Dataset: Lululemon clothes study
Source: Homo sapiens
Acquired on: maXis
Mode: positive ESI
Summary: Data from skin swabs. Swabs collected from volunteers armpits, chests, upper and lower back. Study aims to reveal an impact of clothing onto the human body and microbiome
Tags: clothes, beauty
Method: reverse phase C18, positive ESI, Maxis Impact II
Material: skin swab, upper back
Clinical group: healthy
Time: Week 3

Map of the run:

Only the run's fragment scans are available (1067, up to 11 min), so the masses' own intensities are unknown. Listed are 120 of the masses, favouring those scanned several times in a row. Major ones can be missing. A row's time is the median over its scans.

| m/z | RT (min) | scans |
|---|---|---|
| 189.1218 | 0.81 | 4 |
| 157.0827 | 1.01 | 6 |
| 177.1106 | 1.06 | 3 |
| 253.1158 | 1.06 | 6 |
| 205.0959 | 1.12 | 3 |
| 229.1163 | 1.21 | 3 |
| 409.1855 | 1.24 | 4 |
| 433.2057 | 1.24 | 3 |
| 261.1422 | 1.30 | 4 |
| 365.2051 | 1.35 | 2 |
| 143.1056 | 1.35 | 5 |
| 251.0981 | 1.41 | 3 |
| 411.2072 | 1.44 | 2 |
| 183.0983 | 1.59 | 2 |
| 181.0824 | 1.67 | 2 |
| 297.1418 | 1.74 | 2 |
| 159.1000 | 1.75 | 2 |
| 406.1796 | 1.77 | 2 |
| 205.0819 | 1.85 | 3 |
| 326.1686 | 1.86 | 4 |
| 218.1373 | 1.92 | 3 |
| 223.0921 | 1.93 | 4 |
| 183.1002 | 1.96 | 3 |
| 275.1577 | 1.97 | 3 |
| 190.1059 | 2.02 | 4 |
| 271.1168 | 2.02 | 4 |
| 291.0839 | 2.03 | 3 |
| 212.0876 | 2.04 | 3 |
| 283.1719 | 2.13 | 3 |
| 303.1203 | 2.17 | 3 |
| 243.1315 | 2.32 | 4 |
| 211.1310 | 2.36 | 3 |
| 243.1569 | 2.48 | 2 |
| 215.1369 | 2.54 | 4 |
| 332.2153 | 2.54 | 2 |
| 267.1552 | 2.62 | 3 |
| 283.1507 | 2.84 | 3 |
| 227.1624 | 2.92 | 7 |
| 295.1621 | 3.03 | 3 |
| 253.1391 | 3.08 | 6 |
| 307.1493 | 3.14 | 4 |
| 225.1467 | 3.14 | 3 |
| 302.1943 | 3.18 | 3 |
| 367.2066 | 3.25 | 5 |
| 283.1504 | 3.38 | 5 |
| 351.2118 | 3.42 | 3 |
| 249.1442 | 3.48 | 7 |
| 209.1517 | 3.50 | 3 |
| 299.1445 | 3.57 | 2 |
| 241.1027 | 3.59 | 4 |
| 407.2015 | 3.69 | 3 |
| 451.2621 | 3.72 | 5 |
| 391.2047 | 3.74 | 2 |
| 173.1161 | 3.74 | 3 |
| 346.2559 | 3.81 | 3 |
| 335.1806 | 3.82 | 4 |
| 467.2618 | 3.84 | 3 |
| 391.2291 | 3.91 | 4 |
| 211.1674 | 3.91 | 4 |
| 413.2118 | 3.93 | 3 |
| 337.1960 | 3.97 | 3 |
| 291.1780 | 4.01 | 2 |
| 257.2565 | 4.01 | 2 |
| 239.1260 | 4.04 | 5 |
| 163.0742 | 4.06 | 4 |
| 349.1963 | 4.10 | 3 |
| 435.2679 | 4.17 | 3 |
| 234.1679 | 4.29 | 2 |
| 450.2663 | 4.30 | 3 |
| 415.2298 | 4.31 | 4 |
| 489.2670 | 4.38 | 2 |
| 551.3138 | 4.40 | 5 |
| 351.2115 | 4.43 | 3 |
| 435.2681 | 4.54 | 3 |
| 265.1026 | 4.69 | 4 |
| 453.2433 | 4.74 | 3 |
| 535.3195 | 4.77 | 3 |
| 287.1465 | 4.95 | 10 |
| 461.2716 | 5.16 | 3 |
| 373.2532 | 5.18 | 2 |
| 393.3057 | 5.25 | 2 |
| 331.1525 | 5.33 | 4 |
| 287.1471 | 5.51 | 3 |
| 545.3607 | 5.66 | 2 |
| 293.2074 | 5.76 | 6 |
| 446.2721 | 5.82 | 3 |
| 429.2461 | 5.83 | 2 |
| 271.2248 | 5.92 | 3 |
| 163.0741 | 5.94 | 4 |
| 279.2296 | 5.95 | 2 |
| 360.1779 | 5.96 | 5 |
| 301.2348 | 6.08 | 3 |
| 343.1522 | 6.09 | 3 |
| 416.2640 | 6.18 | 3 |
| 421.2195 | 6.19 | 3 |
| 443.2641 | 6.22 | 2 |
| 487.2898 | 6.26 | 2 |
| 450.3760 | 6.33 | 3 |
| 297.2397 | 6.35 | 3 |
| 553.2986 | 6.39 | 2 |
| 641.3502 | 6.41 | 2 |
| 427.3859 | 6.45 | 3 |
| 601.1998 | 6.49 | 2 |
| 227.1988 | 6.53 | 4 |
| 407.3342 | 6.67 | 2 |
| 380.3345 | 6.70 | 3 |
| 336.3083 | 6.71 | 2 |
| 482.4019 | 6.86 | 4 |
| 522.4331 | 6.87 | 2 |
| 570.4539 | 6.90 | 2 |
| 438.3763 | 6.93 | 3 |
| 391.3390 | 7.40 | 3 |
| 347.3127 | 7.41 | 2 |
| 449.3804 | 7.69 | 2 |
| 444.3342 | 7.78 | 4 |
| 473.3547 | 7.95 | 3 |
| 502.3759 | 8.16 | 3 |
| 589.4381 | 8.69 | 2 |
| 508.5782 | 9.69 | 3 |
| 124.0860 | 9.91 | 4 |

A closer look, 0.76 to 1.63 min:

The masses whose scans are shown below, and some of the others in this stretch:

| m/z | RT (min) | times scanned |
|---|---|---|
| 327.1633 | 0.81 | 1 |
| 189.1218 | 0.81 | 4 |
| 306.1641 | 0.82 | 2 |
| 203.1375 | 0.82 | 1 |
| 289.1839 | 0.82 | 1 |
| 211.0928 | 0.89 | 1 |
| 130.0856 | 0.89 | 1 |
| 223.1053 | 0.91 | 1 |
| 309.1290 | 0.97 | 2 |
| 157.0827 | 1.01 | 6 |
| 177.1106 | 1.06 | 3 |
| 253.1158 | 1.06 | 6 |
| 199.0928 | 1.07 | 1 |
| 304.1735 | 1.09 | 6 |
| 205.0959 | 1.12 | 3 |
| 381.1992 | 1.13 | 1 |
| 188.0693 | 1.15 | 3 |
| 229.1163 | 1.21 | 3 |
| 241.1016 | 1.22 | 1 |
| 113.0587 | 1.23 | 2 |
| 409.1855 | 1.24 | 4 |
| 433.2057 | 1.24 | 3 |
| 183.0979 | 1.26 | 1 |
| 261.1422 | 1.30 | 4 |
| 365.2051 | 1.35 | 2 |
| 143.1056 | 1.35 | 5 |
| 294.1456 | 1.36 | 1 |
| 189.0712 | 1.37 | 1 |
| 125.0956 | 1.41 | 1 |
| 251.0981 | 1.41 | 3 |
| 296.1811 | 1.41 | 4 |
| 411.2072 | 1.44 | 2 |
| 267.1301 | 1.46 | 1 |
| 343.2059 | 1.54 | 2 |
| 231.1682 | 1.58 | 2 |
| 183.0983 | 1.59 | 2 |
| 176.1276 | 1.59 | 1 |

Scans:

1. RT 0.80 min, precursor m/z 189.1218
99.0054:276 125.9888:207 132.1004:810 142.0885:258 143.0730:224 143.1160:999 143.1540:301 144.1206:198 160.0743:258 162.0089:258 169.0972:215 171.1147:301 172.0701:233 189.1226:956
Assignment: Ion C8H17N2O3+, likely [M+H]+ of C8H16N2O3; structure open.

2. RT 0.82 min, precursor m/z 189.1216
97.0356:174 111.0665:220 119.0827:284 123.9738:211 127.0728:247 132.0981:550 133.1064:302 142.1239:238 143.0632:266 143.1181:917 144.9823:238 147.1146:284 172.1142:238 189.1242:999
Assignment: Ion formula C8H17N2O3+; adduct and structure open. A better scan would help confirm this.

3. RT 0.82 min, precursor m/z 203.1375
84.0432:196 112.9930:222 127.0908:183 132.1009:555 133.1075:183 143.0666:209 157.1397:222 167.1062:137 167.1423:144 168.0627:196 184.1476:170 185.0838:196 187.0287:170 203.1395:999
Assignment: Ion formula probably C9H19N2O3+. A better scan would help confirm this. Much of the strong signal is not assigned to this ion.

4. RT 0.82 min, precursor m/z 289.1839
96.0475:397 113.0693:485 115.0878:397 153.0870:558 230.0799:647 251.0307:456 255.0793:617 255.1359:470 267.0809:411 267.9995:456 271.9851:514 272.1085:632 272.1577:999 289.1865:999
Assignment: Mass differences fit NH3 to 272.1577. No formula scored well. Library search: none.

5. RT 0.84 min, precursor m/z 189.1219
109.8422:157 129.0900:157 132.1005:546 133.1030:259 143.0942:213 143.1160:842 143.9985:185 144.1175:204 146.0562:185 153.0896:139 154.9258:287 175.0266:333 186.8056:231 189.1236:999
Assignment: Ion C8H17N2O3+, likely [M+H]+ of C8H16N2O3; structure open.

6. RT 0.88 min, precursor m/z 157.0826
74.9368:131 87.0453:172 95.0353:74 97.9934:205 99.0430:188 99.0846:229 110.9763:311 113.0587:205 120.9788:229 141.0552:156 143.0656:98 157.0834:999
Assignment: Ion formula probably C6H14NaO3+. A better scan would help confirm this.

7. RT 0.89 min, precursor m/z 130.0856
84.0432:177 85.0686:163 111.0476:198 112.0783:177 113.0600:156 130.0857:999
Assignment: Ion C6H12NO2+, likely [M+H]+ of C6H11NO2; structure open.

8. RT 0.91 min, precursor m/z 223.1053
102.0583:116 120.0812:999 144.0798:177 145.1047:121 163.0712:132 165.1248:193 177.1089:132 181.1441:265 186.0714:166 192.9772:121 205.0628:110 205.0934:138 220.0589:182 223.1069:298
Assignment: Ion formula probably C11H15N2O3+. A better scan would help confirm this.

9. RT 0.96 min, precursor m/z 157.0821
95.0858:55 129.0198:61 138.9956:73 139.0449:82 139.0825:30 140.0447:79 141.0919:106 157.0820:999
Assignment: Ion formula probably C6H14NaO3+. A better scan would help confirm this.

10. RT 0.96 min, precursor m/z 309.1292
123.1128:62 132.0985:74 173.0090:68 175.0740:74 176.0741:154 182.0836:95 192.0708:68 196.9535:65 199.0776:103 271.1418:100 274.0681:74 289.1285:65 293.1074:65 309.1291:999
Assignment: Ion formula C14H22NaO6+; adduct and structure open. This ion alone may not settle the call.

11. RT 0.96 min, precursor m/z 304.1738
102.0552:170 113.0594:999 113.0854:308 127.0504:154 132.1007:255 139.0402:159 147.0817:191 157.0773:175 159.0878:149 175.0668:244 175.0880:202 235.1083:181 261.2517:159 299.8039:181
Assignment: Ion formula C14H26NO6+; adduct and structure open. A better scan would help confirm this. Much of the strong signal is not assigned to this ion.

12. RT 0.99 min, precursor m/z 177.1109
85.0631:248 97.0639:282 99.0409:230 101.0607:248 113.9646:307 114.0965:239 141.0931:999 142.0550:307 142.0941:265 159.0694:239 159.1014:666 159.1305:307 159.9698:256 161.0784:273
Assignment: Ion formula C8H17O4+; adduct and structure open. A better scan would help confirm this. Much of the strong signal is not assigned to this ion.

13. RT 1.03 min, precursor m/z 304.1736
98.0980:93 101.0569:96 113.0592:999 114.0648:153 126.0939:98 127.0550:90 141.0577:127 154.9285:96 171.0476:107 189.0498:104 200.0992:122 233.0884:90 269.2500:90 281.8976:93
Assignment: Ion C14H26NO6+, likely [M+NH4]+ of C14H22O6; structure open. A better scan would help confirm this.
Chance of each structure for C14H22O6 [M+NH4]+: C=C(C)C(=O)OCCOCCOCCOC(=O)C(=C)C, p=0.36 | CC=CC(=O)OCCOCCOCCOC(=O)C=CC, p=0.03 | other, p=0.61
Peak formulas, by exact mass: 113.0592 = C6H9O2+ | 127.0550 = C10H7+

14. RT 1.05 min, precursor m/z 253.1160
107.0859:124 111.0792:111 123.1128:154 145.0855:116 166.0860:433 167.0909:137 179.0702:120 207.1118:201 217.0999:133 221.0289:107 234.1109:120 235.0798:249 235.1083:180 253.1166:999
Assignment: Ion formula probably C12H17N2O4+. The call may need more than this one scan.
Peak formulas, by exact mass: 107.0859 = C8H11+ | 111.0792 = C7H11O+ | 145.0855 = C7H13O3+ | 166.0860 = C9H12NO2+ | 179.0702 = C10H11O3+ | 207.1118 = C11H15N2O2+ | 235.1083 = C12H15N2O3+ | 253.1166 = precursor

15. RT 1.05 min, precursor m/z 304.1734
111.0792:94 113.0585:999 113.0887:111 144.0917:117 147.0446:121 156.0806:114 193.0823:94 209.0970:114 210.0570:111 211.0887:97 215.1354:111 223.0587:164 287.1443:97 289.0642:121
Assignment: Ion formula probably C14H26NO6+. A better scan would help confirm this.
Chance of each structure for C14H22O6 [M+NH4]+: C=C(C)C(=O)OCCOCCOCCOC(=O)C(=C)C, p=0.31 | CC=CC(=O)OCCOCCOCCOC(=O)C=CC, p=0.03 | other, p=0.66
Peak formulas, by exact mass: 111.0792 = C7H11O+ | 113.0585 = C6H9O2+ | 147.0446 = C9H7O2+ | 156.0806 = C11H10N+

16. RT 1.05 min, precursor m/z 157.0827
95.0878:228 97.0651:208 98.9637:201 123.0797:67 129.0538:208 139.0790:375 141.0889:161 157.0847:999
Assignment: Ion formula probably C6H14NaO3+. A better scan would help confirm this.

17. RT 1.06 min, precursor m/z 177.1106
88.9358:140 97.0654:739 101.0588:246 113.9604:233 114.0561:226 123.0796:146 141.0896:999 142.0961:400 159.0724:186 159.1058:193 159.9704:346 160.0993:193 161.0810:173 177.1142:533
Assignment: Ion formula C8H17O4+; adduct and structure open. A better scan would help confirm this.

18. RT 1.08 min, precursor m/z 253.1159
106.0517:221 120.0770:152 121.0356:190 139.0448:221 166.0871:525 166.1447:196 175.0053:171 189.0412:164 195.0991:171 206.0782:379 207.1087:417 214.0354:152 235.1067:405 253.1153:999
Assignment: Mass differences fit H2O to 235.1067, CH2O2 to 207.1087. Tentative formulas, best first: C10H18N2NaO4+ 0.13. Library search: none.

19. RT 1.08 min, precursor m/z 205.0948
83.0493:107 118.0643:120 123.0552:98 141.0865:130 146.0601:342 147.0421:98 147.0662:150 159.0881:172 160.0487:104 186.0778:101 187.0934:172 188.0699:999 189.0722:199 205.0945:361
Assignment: Ion C11H13N2O2+, likely [M+H]+ of C11H12N2O2; structure open. A better scan would help confirm this.
Chance of each structure for C11H12N2O2 [M+H]+: 2-(1H-indol-3-ylmethylamino)acetic acid, O=C(O)CNCc1c[nH]c2ccccc12, p=0.39 | Tryptophan, NC(Cc1c[nH]c2ccccc12)C(=O)O, p=0.13 | other, p=0.48
Peak formulas, by exact mass: 83.0493 = C5H7O+ | 118.0643 = C8H8N+ | 123.0552 = C6H7N2O+ | 146.0601 = C9H8NO+ | 188.0699 = C11H10NO2+

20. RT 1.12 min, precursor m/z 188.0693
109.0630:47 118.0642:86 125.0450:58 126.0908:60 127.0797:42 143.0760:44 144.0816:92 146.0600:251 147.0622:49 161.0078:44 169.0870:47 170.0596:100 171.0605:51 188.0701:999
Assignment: Comes out with scan 19, and together they fit one molecule, C11H12N2O2, as [M+H]+ there and [M+H-NH3]+ here. That would make the ion C11H10NO2+.

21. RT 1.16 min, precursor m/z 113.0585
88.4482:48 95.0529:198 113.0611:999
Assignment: Ion formula C6H9O2+; adduct and structure open. A better scan would help confirm this.

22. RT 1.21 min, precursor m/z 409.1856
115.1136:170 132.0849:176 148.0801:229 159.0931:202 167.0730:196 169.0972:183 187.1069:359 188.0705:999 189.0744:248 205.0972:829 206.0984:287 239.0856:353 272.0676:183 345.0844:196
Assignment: Ion formula probably C22H25N4O4+. A better scan would help confirm this.
Peak formulas, by exact mass: 115.1136 = C7H15O+ | 159.0931 = C10H11N2+ | 169.0972 = C8H13N2O2+ | 187.1069 = C8H15N2O3+ | 188.0705 = C11H10NO2+ | 205.0972 = C11H13N2O2+ | 239.0856 = C19H11+ | 272.0676 = C13H10N3O4+

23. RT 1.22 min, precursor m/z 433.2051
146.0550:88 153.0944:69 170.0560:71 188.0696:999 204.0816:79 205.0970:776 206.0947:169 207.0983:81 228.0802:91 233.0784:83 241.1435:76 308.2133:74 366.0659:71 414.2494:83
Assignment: Ion C21H29N4O6+, likely [M+H]+ of C21H28N4O6; structure open. A better scan would help confirm this.
Peak formulas, by exact mass: 146.0550 = C4H8N3O3+ | 170.0560 = C6H8N3O3+ | 188.0696 = C11H10NO2+ | 204.0816 = C15H10N+ | 205.0970 = C11H13N2O2+ | 228.0802 = C17H10N+ | 308.2133 = C20H26N3+

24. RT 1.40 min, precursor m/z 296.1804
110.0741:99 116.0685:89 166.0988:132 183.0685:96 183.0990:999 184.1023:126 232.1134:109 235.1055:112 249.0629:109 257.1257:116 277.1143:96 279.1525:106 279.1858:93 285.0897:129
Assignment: Mass differences fit NH3 to 279.1525. No formula scored well. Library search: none.

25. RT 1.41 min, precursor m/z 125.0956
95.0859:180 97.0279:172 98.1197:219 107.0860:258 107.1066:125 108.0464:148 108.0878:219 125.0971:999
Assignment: Ion formula probably C8H13O+.

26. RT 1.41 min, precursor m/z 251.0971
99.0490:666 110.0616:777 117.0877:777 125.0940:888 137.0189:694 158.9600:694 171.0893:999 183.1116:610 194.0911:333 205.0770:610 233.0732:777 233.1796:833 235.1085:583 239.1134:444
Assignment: Ion formula C10H16N2NaO4+; adduct and structure open. This ion alone may not settle the call.

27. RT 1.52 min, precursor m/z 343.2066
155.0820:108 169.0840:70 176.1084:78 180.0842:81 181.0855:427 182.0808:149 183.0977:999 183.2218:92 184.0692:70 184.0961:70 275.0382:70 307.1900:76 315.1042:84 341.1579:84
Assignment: Ion formula C16H32NaO6+; adduct and structure open. A better scan would help confirm this.
Peak formulas, by exact mass: 183.0977 = C8H16NaO3+

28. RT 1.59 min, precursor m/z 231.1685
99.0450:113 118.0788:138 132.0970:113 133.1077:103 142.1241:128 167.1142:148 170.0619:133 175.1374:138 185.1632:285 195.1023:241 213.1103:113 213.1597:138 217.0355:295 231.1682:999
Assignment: Ion formula probably C11H23N2O3+. A better scan would help confirm this.

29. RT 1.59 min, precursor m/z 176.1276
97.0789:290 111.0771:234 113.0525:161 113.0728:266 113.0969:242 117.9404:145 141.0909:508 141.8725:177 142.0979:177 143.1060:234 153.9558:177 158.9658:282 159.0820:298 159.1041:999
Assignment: Ion formula probably C8H18NO3+.

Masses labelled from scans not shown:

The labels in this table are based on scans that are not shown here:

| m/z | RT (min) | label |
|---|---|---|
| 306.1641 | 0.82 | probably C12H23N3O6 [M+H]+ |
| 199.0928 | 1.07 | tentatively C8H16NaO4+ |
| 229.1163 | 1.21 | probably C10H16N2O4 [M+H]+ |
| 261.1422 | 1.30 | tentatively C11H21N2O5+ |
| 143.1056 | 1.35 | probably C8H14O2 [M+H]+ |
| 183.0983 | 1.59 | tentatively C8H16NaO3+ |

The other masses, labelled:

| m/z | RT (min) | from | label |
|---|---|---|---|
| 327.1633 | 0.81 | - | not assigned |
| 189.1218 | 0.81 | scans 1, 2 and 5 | probably C8H16N2O3 [M+H]+ |
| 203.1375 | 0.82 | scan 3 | tentatively C9H19N2O3+ (the spectrum may be mixed) |
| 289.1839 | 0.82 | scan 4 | not assigned |
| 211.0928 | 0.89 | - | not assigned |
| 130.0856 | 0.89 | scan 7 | probably C6H11NO2 [M+H]+ |
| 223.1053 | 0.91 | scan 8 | tentatively C11H15N2O3+ |
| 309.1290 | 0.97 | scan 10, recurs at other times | probably C14H22NaO6+ (perhaps background, or a peak's tail) |
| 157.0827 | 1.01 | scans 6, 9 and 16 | tentatively C6H14NaO3+ |
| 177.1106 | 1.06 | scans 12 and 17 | probably C8H17O4+ (the spectrum may be mixed) |
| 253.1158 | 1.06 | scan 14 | tentatively C12H17N2O4+ |
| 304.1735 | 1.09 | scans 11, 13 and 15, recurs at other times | probably C14H22O6 [M+NH4]+ (perhaps background, or a peak's tail) |
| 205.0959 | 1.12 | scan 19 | probably C11H12N2O2 [M+H]+ |
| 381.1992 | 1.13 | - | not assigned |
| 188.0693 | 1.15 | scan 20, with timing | probably [M+H-NH3]+ of the molecule that gives 205.0959 (C11H12N2O2) |
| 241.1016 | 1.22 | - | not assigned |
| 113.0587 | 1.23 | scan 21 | probably C6H9O2+ |
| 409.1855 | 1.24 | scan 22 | tentatively C22H25N4O4+ |
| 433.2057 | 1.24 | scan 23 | probably C21H28N4O6 [M+H]+ |
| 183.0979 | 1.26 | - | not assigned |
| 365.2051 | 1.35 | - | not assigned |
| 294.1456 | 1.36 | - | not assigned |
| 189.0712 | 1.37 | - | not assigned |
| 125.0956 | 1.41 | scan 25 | tentatively C8H13O+ |
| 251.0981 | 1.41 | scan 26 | probably C10H16N2NaO4+ |
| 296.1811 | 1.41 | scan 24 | not assigned |
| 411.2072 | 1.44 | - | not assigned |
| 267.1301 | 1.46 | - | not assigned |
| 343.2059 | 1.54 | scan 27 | probably C16H32NaO6+ |
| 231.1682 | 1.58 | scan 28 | tentatively C11H23N2O3+ |
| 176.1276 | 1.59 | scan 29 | tentatively C8H18NO3+ |

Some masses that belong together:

- At 1.12 min, 2 masses probably come from one molecule, C11H12N2O2: 205.0959 [M+H]+ and 188.0693 [M+H-NH3]+.